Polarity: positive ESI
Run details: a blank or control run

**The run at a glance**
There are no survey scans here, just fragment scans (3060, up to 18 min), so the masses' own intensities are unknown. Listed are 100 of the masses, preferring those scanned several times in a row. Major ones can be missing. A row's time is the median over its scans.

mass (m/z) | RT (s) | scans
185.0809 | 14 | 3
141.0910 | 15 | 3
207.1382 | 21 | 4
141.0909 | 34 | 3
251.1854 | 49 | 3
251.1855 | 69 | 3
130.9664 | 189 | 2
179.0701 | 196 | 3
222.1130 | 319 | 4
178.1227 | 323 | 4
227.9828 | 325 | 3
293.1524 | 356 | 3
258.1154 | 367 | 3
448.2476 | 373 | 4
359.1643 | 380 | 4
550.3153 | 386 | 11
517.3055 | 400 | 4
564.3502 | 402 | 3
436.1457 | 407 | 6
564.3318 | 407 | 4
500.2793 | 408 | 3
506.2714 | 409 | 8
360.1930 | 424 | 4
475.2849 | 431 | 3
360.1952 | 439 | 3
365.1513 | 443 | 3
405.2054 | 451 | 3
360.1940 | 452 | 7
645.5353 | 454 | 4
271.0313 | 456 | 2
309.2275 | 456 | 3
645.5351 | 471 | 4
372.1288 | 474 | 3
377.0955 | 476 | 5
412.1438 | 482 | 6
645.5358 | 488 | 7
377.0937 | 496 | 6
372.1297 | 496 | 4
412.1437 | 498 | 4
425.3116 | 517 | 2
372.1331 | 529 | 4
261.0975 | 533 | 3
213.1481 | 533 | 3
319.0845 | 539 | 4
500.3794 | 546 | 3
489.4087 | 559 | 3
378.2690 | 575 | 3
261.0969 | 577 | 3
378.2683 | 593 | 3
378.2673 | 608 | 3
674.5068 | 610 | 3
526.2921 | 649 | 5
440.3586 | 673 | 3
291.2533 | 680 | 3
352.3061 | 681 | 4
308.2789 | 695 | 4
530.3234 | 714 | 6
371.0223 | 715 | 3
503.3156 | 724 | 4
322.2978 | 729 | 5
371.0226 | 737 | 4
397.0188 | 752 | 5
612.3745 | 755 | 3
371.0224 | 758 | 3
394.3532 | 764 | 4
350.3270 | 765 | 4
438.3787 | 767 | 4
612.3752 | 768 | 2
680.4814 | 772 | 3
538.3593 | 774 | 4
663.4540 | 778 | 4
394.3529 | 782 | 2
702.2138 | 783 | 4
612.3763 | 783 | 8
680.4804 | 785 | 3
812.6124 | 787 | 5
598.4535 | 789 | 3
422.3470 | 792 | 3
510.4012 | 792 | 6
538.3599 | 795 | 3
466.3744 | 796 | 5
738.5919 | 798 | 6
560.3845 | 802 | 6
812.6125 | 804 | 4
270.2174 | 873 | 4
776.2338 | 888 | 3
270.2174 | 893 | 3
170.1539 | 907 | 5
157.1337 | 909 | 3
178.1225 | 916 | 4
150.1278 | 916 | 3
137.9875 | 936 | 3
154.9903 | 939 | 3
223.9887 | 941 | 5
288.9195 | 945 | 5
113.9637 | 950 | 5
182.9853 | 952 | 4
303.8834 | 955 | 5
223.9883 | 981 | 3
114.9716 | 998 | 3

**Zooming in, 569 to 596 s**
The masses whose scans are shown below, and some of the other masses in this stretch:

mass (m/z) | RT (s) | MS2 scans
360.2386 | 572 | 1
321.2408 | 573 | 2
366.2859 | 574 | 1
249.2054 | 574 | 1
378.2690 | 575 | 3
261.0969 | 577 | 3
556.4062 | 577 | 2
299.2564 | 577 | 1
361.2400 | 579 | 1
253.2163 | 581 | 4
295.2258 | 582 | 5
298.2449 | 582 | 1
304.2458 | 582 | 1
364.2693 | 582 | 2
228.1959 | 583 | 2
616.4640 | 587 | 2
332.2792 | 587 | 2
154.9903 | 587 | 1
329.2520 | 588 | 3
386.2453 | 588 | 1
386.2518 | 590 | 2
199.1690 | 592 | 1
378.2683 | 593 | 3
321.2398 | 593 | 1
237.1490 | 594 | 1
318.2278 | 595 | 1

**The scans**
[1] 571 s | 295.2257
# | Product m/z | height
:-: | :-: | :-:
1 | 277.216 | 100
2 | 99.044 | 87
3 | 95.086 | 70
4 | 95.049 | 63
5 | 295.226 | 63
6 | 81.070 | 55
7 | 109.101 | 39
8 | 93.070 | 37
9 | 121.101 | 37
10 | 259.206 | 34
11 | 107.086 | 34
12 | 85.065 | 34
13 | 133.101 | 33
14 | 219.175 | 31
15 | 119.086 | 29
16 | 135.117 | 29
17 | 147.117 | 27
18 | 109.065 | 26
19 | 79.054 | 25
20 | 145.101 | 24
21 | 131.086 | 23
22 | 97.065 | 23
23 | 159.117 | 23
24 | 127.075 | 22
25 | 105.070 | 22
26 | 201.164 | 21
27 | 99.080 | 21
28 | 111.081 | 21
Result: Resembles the [M+H-H2O]+ spectrum of FA 18:2;O3 (m/z 311.2217); the precursor differs by -O. Ion formula C18H31O3+. The link is tentative.
Peak formulas, by exact mass: 295.226 = C18H31O3+ precursor | 277.216 = C18H29O2+ loss of H2O | 259.206 = C18H27O+ loss of 2 H2O | 219.175 = C15H23O+ loss of C3H8O2 | 159.117 = C12H15+ | 147.117 = C11H15+ loss of C7H16O3 | 145.101 = C11H13+ | 135.117 = C10H15+ loss of C8H16O3 | 133.101 = C10H13+ loss of C8H18O3 | 131.086 = C10H11+ | 121.101 = C9H13+ loss of C9H18O3 | 119.086 = C9H11+ loss of C9H20O3 | 111.081 = C7H11O+ loss of C11H20O2 | 109.101 = C8H13+ loss of C10H18O3 | 109.065 = C7H9O+ loss of C11H22O2 | 107.086 = C8H11+ loss of C10H20O3 | 105.070 = C8H9+ loss of C10H22O3 | 97.065 = C6H9O+ loss of C12H22O2 | 95.086 = C7H11+ | 95.049 = C6H7O+ | 93.070 = C7H9+ | 81.070 = C6H9+ | 79.054 = C6H7+

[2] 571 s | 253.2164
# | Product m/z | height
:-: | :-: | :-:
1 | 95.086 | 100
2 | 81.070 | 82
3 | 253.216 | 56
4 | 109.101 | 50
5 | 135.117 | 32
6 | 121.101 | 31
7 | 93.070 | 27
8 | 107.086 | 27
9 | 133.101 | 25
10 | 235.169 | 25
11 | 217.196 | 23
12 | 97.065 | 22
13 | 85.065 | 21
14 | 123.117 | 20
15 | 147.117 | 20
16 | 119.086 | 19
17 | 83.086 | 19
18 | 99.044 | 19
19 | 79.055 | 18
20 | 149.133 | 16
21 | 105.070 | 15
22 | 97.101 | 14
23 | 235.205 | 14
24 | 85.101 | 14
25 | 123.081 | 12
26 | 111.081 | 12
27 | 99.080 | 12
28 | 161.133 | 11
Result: Ion formula C16H29O2+; adduct and structure open. Estimated probability 1.00.
Peak formulas, by exact mass: 253.216 = C16H29O2+ precursor | 235.205 = C16H27O+ loss of H2O | 217.196 = C16H25+ loss of 2 H2O | 149.133 = C11H17+ loss of C5H12O2 | 135.117 = C10H15+ loss of C6H14O2 | 133.101 = C10H13+ | 123.117 = C9H15+ loss of C7H14O2 | 123.081 = C8H11O+ loss of C8H18O | 121.101 = C9H13+ loss of C7H16O2 | 119.086 = C9H11+ | 111.081 = C7H11O+ loss of C9H18O | 109.101 = C8H13+ loss of C8H16O2 | 107.086 = C8H11+ loss of C8H18O2 | 105.070 = C8H9+ | 99.080 = C6H11O+ loss of C10H18O | 99.044 = C5H7O2+ loss of C11H22 | 97.101 = C7H13+ loss of C9H16O2 | 97.065 = C6H9O+ loss of C10H20O | 95.086 = C7H11+ loss of C9H18O2 | 93.070 = C7H9+ loss of C9H20O2 | 85.101 = C6H13+ loss of C10H16O2 | 85.065 = C5H9O+ loss of C11H20O | 83.086 = C6H11+ loss of C10H18O2 | 81.070 = C6H9+ loss of C10H20O2 | 79.055 = C6H7+ loss of C10H22O2

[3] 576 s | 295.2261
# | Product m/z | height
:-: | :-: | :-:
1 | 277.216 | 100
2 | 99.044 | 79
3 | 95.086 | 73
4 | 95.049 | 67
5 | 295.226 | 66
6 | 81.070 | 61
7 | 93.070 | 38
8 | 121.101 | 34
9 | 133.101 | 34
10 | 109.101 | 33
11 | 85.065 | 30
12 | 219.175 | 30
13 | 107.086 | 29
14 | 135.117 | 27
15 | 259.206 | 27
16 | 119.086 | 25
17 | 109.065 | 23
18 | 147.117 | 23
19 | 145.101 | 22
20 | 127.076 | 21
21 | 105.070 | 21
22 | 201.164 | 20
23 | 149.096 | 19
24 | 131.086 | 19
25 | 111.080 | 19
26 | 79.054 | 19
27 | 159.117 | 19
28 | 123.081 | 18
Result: Ion formula C18H31O3+; adduct and structure open. Estimated probability 1.00.
Peak formulas, by exact mass: 295.226 = C18H31O3+ precursor | 277.216 = C18H29O2+ loss of H2O | 259.206 = C18H27O+ loss of 2 H2O | 219.175 = C15H23O+ loss of C3H8O2 | 201.164 = C15H21+ | 159.117 = C12H15+ | 149.096 = C10H13O+ loss of C8H18O2 | 147.117 = C11H15+ loss of C7H16O3 | 145.101 = C11H13+ | 135.117 = C10H15+ loss of C8H16O3 | 133.101 = C10H13+ loss of C8H18O3 | 131.086 = C10H11+ | 127.076 = C7H11O2+ loss of C11H20O | 123.081 = C8H11O+ loss of C10H20O2 | 121.101 = C9H13+ loss of C9H18O3 | 119.086 = C9H11+ loss of C9H20O3 | 111.080 = C7H11O+ loss of C11H20O2 | 109.101 = C8H13+ loss of C10H18O3 | 109.065 = C7H9O+ loss of C11H22O2 | 107.086 = C8H11+ loss of C10H20O3 | 105.070 = C8H9+ loss of C10H22O3 | 99.044 = C5H7O2+ loss of C13H24O | 95.086 = C7H11+ | 95.049 = C6H7O+ | 93.070 = C7H9+ | 85.065 = C5H9O+ | 81.070 = C6H9+ | 79.054 = C6H7+

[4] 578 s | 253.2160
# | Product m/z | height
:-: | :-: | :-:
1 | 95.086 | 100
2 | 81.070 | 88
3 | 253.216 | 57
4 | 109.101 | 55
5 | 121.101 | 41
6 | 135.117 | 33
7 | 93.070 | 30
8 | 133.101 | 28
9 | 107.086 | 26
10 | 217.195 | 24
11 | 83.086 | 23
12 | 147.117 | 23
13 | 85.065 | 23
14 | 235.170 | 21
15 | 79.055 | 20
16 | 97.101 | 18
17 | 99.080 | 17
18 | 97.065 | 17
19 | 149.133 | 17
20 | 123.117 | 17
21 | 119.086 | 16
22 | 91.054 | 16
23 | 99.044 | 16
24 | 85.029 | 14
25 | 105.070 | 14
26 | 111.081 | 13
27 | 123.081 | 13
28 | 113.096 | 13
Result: Ion formula C16H29O2+; adduct and structure open. Estimated probability 1.00.
Peak formulas, by exact mass: 253.216 = C16H29O2+ precursor | 217.195 = C16H25+ loss of 2 H2O | 149.133 = C11H17+ loss of C5H12O2 | 135.117 = C10H15+ loss of C6H14O2 | 133.101 = C10H13+ | 123.117 = C9H15+ loss of C7H14O2 | 123.081 = C8H11O+ loss of C8H18O | 121.101 = C9H13+ loss of C7H16O2 | 119.086 = C9H11+ | 113.096 = C7H13O+ loss of C9H16O | 111.081 = C7H11O+ loss of C9H18O | 109.101 = C8H13+ loss of C8H16O2 | 107.086 = C8H11+ loss of C8H18O2 | 105.070 = C8H9+ | 99.080 = C6H11O+ loss of C10H18O | 99.044 = C5H7O2+ loss of C11H22 | 97.101 = C7H13+ loss of C9H16O2 | 97.065 = C6H9O+ loss of C10H20O | 95.086 = C7H11+ loss of C9H18O2 | 93.070 = C7H9+ loss of C9H20O2 | 91.054 = C7H7+ | 85.065 = C5H9O+ loss of C11H20O | 85.029 = C4H5O2+ loss of C12H24 | 83.086 = C6H11+ loss of C10H18O2 | 81.070 = C6H9+ loss of C10H20O2 | 79.055 = C6H7+ loss of C10H22O2

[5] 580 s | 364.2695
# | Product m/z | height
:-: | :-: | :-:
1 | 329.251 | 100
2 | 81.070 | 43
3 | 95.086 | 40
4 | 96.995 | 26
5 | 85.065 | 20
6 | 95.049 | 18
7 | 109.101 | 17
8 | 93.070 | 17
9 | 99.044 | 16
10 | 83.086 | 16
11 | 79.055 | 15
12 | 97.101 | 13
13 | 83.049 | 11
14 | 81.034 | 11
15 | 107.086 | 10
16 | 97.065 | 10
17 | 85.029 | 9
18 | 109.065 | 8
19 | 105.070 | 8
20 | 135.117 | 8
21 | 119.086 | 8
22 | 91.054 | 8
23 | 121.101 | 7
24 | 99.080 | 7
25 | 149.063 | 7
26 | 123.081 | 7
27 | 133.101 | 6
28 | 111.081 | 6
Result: Fragments with one fitting formula: 135.117 C10H15+, 133.101 C10H13+, 119.086 C9H11+, 109.101 C8H13+, 107.086 C8H11+, 97.101 C7H13+, 95.086 C7H11+, 93.070 C7H9+, 91.054 C7H7+, 85.029 C4H5O2+, 83.086 C6H11+, 81.070 C6H9+, 79.055 C6H7+. No formula scored well. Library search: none.

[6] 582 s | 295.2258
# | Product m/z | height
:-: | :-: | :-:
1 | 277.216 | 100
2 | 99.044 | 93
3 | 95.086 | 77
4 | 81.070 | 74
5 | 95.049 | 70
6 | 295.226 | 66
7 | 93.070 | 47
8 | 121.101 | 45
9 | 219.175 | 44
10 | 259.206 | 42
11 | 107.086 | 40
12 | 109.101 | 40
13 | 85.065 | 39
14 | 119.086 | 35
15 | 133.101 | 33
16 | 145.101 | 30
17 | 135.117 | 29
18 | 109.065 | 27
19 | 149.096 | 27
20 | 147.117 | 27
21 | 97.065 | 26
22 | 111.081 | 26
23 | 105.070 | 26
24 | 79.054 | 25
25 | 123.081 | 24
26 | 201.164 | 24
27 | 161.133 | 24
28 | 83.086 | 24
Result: Level 3: related to the [M+H]+ ion of 1-methyl-4-(6-methylhept-5-en-2-yl)-2,3-dioxabicyclo[2.2.2]oct-5-ene, CC(C)=CCCC(C)C12C=CC(C)(CC1)OO2, with +C3H6O (+58.0419 Da). So [M+H]+ of C18H30O3. Treat the relationship as a lead only.
Peak formulas, by exact mass: 295.226 = C18H31O3+ precursor | 277.216 = C18H29O2+ loss of H2O | 259.206 = C18H27O+ loss of 2 H2O | 219.175 = C15H23O+ loss of C3H8O2 | 201.164 = C15H21+ | 161.133 = C12H17+ loss of C6H14O3 | 149.096 = C10H13O+ loss of C8H18O2 | 147.117 = C11H15+ loss of C7H16O3 | 145.101 = C11H13+ | 135.117 = C10H15+ loss of C8H16O3 | 133.101 = C10H13+ loss of C8H18O3 | 123.081 = C8H11O+ loss of C10H20O2 | 121.101 = C9H13+ loss of C9H18O3 | 119.086 = C9H11+ loss of C9H20O3 | 111.081 = C7H11O+ loss of C11H20O2 | 109.101 = C8H13+ loss of C10H18O3 | 107.086 = C8H11+ loss of C10H20O3 | 105.070 = C8H9+ loss of C10H22O3 | 97.065 = C6H9O+ loss of C12H22O2 | 95.086 = C7H11+ | 95.049 = C6H7O+ | 93.070 = C7H9+ | 85.065 = C5H9O+ | 83.086 = C6H11+ | 81.070 = C6H9+ | 79.054 = C6H7+

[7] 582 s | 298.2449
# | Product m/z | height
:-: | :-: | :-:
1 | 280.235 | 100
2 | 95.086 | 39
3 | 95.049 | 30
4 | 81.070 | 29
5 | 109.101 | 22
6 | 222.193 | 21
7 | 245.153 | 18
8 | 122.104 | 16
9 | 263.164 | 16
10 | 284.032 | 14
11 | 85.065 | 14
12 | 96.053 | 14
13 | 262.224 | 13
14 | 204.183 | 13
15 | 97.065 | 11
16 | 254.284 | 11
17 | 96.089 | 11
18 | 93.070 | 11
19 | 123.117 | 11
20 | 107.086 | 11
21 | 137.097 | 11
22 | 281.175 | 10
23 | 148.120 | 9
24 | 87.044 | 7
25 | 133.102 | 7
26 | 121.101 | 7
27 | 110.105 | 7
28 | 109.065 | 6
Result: Ion formula C18H33O3+; adduct and structure open. What was isolated is the M+1 isotope of that ion.

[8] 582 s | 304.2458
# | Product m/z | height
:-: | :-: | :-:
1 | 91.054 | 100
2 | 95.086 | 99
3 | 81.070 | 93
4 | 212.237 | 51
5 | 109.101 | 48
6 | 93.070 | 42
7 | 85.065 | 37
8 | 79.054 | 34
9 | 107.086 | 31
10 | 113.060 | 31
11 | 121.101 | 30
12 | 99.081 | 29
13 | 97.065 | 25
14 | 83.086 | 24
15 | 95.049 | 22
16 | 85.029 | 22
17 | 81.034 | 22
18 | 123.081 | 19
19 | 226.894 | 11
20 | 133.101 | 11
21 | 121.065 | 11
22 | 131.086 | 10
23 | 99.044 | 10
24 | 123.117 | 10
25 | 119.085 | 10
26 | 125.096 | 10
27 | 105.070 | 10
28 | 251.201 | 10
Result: Fragments with one fitting formula: 95.086 C7H11+, 91.054 C7H7+, 85.029 C4H5O2+, 83.086 C6H11+, 81.070 C6H9+, 79.054 C6H7+. Possible markers: 91.054 (benzyl or tropylium). Formula candidates: C16H34NO4+ 0.24. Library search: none.

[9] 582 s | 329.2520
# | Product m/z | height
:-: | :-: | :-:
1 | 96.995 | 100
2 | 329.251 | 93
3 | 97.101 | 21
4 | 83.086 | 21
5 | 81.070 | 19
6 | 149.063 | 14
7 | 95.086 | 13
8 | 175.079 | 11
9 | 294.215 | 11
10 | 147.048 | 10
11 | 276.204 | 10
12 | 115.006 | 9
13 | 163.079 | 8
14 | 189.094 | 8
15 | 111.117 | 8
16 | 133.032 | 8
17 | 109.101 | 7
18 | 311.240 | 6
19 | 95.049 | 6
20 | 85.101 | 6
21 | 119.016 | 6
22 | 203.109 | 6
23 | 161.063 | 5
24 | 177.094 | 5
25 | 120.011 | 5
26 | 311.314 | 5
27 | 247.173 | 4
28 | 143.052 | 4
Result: Neutral losses: H2O + NH3 to 294.215. Fragments with one fitting formula: 111.117 C8H15+, 109.101 C8H13+, 97.101 C7H13+, 95.086 C7H11+, 85.101 C6H13+, 83.086 C6H11+, 81.070 C6H9+. No formula scored well. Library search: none.

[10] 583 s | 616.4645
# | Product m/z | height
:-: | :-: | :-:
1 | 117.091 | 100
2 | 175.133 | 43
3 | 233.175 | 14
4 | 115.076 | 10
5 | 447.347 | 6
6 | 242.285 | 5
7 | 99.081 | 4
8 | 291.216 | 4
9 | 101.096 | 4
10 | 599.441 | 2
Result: [M+NH4]+ of C30H62O11: PPG (10), CC(O)COC(C)COC(C)COC(C)COC(C)COC(C)COC(C)COC(C)COC(C)COC(C)CO, or an isomer much like it. Estimated probability 0.95. Class: Organooxygen compounds.
Peak formulas, by exact mass: 242.285 = C16H36N+ | 233.175 = C12H25O4+ | 175.133 = C9H19O3+ | 117.091 = C6H13O2+ | 115.076 = C6H11O2+ | 99.081 = C6H11O+
Possible structures for C30H62O11 [M+NH4]+ (probability): PPG (10), CC(O)COC(C)COC(C)COC(C)COC(C)COC(C)COC(C)COC(C)COC(C)COC(C)CO: 48% | CC(O)COC(C)COC(C)COC(C)COC(C)COCC(C)OCC(C)OCC(C)OCC(C)OCC(C)O: 10% | other: 42%

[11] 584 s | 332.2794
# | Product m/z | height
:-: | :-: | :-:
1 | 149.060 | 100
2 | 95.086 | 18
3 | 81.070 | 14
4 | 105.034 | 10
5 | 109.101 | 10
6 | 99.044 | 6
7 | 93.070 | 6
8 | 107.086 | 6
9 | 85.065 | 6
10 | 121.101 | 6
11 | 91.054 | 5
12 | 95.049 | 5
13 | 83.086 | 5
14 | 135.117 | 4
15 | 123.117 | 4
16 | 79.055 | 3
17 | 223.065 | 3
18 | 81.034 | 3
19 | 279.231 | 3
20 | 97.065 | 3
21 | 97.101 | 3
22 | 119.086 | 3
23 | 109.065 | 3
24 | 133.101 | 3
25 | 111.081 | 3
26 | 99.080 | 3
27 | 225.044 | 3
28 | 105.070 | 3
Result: Tentative composition C18H38NO4+.

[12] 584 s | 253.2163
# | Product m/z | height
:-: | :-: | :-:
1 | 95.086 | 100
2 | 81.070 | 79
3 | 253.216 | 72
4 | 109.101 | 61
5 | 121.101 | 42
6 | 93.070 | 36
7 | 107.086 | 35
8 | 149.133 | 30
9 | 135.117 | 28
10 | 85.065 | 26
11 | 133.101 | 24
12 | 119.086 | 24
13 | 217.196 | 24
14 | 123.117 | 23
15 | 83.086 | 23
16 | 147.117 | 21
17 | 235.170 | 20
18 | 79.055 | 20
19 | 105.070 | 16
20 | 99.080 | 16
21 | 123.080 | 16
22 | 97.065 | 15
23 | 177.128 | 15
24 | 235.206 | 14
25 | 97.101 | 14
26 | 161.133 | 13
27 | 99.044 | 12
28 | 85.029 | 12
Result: Ion formula C16H29O2+; adduct and structure open. Estimated probability 1.00.
Peak formulas, by exact mass: 253.216 = C16H29O2+ precursor | 235.206 = C16H27O+ loss of H2O | 217.196 = C16H25+ loss of 2 H2O | 149.133 = C11H17+ loss of C5H12O2 | 135.117 = C10H15+ loss of C6H14O2 | 133.101 = C10H13+ | 123.117 = C9H15+ loss of C7H14O2 | 123.080 = C8H11O+ loss of C8H18O | 121.101 = C9H13+ loss of C7H16O2 | 119.086 = C9H11+ | 109.101 = C8H13+ loss of C8H16O2 | 107.086 = C8H11+ loss of C8H18O2 | 105.070 = C8H9+ | 99.080 = C6H11O+ loss of C10H18O | 99.044 = C5H7O2+ loss of C11H22 | 97.101 = C7H13+ loss of C9H16O2 | 97.065 = C6H9O+ loss of C10H20O | 95.086 = C7H11+ loss of C9H18O2 | 93.070 = C7H9+ loss of C9H20O2 | 85.065 = C5H9O+ loss of C11H20O | 85.029 = C4H5O2+ loss of C12H24 | 83.086 = C6H11+ loss of C10H18O2 | 81.070 = C6H9+ loss of C10H20O2 | 79.055 = C6H7+ loss of C10H22O2

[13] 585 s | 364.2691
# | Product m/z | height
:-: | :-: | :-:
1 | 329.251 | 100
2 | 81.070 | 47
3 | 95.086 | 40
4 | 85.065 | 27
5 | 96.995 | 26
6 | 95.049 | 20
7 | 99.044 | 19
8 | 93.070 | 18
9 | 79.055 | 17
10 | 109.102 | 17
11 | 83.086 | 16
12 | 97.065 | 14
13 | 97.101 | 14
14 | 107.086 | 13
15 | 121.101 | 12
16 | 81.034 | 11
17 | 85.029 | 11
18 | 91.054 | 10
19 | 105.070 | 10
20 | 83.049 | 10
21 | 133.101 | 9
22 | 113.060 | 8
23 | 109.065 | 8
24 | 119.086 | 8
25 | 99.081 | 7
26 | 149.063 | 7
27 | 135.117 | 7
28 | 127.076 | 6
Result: Fragments with one fitting formula: 133.101 C10H13+, 121.101 C9H13+, 109.102 C8H13+, 105.070 C8H9+, 97.101 C7H13+, 95.086 C7H11+, 93.070 C7H9+, 91.054 C7H7+, 85.029 C4H5O2+, 83.086 C6H11+, 81.070 C6H9+, 79.055 C6H7+. No formula scored well. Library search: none.

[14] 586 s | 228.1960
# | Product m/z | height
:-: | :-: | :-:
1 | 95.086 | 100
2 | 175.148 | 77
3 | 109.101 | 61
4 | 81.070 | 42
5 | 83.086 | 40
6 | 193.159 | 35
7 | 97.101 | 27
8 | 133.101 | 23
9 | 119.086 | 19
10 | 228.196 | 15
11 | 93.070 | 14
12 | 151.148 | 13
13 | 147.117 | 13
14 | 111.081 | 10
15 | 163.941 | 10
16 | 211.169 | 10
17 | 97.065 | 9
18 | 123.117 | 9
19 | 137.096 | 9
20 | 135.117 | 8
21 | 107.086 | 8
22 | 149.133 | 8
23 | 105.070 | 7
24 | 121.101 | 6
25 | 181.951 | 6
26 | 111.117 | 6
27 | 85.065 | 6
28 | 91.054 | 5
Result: Ion formula C13H26NO2+; adduct and structure open. Estimated probability 1.00. Class: Fatty Acyls.
Peak formulas, by exact mass: 228.196 = C13H26NO2+ precursor | 211.169 = C13H23O2+ loss of NH3 | 193.159 = C13H21O+ loss of H2O + NH3 | 175.148 = C13H19+ loss of 2 H2O + NH3 | 151.148 = C11H19+ loss of C2H7NO2 | 149.133 = C11H17+ | 147.117 = C11H15+ | 135.117 = C10H15+ | 133.101 = C10H13+ | 123.117 = C9H15+ loss of C4H11NO2 | 121.101 = C9H13+ | 119.086 = C9H11+ | 111.117 = C8H15+ loss of C5H11NO2 | 111.081 = C7H11O+ loss of C6H15NO | 109.101 = C8H13+ loss of C5H13NO2 | 107.086 = C8H11+ | 105.070 = C8H9+ | 97.101 = C7H13+ loss of C6H13NO2 | 97.065 = C6H9O+ loss of C7H17NO | 95.086 = C7H11+ loss of C6H15NO2 | 93.070 = C7H9+ | 91.054 = C7H7+ | 85.065 = C5H9O+ loss of C8H17NO | 83.086 = C6H11+ loss of C7H15NO2 | 81.070 = C6H9+ loss of C7H17NO2

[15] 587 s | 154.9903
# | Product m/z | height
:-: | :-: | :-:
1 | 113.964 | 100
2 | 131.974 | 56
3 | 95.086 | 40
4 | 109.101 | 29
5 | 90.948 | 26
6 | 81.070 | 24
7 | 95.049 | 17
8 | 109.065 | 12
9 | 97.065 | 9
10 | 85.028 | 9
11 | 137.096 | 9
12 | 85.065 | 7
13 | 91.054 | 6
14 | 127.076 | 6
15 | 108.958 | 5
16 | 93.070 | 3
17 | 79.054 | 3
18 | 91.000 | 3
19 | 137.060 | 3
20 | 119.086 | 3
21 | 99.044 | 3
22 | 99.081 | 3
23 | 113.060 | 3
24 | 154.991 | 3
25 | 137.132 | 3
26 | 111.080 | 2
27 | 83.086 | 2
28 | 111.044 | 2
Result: Probably not a sample metabolite as such: iron adduct ion, FeC4H7N2O+. Estimated probability 0.92.

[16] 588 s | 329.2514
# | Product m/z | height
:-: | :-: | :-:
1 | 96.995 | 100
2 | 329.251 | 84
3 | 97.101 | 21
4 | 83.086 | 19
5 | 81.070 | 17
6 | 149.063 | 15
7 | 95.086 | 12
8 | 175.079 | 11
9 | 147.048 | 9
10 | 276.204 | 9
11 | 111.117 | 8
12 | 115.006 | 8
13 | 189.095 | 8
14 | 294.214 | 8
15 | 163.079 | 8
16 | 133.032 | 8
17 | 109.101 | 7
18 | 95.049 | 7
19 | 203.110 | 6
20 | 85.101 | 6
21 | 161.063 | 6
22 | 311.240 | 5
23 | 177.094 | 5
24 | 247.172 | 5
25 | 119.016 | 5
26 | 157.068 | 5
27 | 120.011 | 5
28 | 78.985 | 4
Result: Fragments with one fitting formula: 111.117 C8H15+, 109.101 C8H13+, 97.101 C7H13+, 95.086 C7H11+, 85.101 C6H13+, 83.086 C6H11+, 81.070 C6H9+. No formula scored well. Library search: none.

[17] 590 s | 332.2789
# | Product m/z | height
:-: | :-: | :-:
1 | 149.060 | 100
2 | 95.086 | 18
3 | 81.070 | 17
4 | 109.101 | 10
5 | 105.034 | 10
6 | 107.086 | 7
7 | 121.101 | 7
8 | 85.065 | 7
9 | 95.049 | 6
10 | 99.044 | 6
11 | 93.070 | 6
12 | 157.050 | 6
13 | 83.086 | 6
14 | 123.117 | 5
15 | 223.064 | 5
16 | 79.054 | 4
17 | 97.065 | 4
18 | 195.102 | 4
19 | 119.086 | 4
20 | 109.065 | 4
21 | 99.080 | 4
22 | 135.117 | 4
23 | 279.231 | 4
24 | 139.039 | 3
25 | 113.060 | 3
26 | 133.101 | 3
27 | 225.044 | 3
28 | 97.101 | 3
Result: Tentative composition C18H38NO4+.

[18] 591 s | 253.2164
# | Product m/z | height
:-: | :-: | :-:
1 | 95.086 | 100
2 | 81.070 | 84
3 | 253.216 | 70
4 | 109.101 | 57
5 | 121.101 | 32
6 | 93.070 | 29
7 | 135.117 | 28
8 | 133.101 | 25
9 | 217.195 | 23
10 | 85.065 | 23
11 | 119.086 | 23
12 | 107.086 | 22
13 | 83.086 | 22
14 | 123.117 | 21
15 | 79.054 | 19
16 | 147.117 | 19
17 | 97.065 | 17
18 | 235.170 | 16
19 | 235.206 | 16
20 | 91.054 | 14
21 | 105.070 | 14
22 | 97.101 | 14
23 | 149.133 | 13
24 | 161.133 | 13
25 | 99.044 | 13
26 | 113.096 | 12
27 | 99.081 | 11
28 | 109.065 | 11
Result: Ion formula C16H29O2+; adduct and structure open. Estimated probability 1.00.
Peak formulas, by exact mass: 253.216 = C16H29O2+ precursor | 235.206 = C16H27O+ loss of H2O | 217.195 = C16H25+ loss of 2 H2O | 149.133 = C11H17+ loss of C5H12O2 | 135.117 = C10H15+ loss of C6H14O2 | 133.101 = C10H13+ | 123.117 = C9H15+ loss of C7H14O2 | 121.101 = C9H13+ loss of C7H16O2 | 119.086 = C9H11+ | 113.096 = C7H13O+ loss of C9H16O | 109.101 = C8H13+ loss of C8H16O2 | 109.065 = C7H9O+ loss of C9H20O | 107.086 = C8H11+ loss of C8H18O2 | 105.070 = C8H9+ | 99.081 = C6H11O+ loss of C10H18O | 99.044 = C5H7O2+ loss of C11H22 | 97.101 = C7H13+ loss of C9H16O2 | 97.065 = C6H9O+ loss of C10H20O | 95.086 = C7H11+ loss of C9H18O2 | 93.070 = C7H9+ loss of C9H20O2 | 91.054 = C7H7+ | 85.065 = C5H9O+ loss of C11H20O | 83.086 = C6H11+ loss of C10H18O2 | 81.070 = C6H9+ loss of C10H20O2 | 79.054 = C6H7+ loss of C10H22O2

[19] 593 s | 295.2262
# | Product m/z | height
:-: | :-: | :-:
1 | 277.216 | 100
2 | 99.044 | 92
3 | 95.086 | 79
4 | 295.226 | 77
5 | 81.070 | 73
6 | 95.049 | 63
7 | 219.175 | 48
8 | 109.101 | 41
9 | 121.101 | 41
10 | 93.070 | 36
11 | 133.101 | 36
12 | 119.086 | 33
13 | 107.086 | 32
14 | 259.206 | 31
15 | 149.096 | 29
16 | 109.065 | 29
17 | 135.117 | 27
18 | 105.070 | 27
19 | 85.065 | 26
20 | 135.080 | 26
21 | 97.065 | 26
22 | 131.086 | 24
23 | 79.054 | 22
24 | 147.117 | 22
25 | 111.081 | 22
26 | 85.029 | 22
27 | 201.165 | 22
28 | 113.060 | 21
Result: Ion formula C18H31O3+; adduct and structure open. Estimated probability 1.00.
Peak formulas, by exact mass: 295.226 = C18H31O3+ precursor | 277.216 = C18H29O2+ loss of H2O | 259.206 = C18H27O+ loss of 2 H2O | 219.175 = C15H23O+ loss of C3H8O2 | 201.165 = C15H21+ | 149.096 = C10H13O+ loss of C8H18O2 | 147.117 = C11H15+ loss of C7H16O3 | 135.117 = C10H15+ loss of C8H16O3 | 135.080 = C9H11O+ loss of C9H20O2 | 133.101 = C10H13+ loss of C8H18O3 | 131.086 = C10H11+ | 121.101 = C9H13+ loss of C9H18O3 | 119.086 = C9H11+ loss of C9H20O3 | 113.060 = C6H9O2+ loss of C12H22O | 111.081 = C7H11O+ loss of C11H20O2 | 109.101 = C8H13+ loss of C10H18O3 | 109.065 = C7H9O+ loss of C11H22O2 | 107.086 = C8H11+ loss of C10H20O3 | 105.070 = C8H9+ loss of C10H22O3 | 99.044 = C5H7O2+ loss of C13H24O | 97.065 = C6H9O+ loss of C12H22O2 | 95.086 = C7H11+ | 95.049 = C6H7O+ | 93.070 = C7H9+ | 85.065 = C5H9O+ | 85.029 = C4H5O2+ | 81.070 = C6H9+ | 79.054 = C6H7+

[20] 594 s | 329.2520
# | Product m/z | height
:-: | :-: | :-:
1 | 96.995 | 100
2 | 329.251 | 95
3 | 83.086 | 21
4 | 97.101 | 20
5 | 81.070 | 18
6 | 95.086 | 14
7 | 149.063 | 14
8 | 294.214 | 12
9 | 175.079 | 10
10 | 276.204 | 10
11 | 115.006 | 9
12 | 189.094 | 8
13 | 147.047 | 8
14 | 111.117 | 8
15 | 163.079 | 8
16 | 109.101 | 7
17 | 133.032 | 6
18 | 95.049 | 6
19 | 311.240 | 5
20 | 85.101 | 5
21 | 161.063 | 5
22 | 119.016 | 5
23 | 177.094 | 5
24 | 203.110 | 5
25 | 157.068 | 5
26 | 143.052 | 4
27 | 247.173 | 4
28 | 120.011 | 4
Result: Neutral losses: H2O + NH3 to 294.214. Fragments with one fitting formula: 111.117 C8H15+, 109.101 C8H13+, 97.101 C7H13+, 95.086 C7H11+, 85.101 C6H13+, 83.086 C6H11+, 81.070 C6H9+. No formula scored well. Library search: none.

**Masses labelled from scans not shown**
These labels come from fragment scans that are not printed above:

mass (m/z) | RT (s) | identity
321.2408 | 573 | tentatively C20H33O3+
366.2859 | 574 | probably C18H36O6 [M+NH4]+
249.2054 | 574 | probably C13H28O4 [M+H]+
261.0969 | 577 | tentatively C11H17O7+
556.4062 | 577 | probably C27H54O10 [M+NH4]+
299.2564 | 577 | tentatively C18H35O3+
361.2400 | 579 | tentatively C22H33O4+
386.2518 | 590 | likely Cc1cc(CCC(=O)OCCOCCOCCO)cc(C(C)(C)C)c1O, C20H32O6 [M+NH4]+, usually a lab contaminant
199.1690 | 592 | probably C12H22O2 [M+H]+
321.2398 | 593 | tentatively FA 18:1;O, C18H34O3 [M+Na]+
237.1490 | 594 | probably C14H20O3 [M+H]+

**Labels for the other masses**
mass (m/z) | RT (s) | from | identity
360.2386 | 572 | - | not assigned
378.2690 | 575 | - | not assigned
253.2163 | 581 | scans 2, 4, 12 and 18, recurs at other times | C16H29O2+ (perhaps background, or a peak's tail)
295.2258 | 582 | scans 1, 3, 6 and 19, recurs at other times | probably C18H30O3 [M+H]+ (perhaps background, or a peak's tail)
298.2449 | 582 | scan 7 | perhaps an isotope peak of C18H33O3+
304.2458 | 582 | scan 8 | not assigned
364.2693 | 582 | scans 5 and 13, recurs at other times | not assigned (perhaps background, or a peak's tail)
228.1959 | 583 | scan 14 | C13H26NO2+
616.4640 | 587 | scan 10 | PPG (10) or an isomer, C30H62O11 [M+NH4]+, usually a lab contaminant
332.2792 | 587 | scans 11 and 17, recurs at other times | tentatively C18H38NO4+ (perhaps background, or a peak's tail)
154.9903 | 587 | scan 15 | probably an iron adduct ion
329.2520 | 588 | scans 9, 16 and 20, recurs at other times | not assigned (perhaps background, or a peak's tail)
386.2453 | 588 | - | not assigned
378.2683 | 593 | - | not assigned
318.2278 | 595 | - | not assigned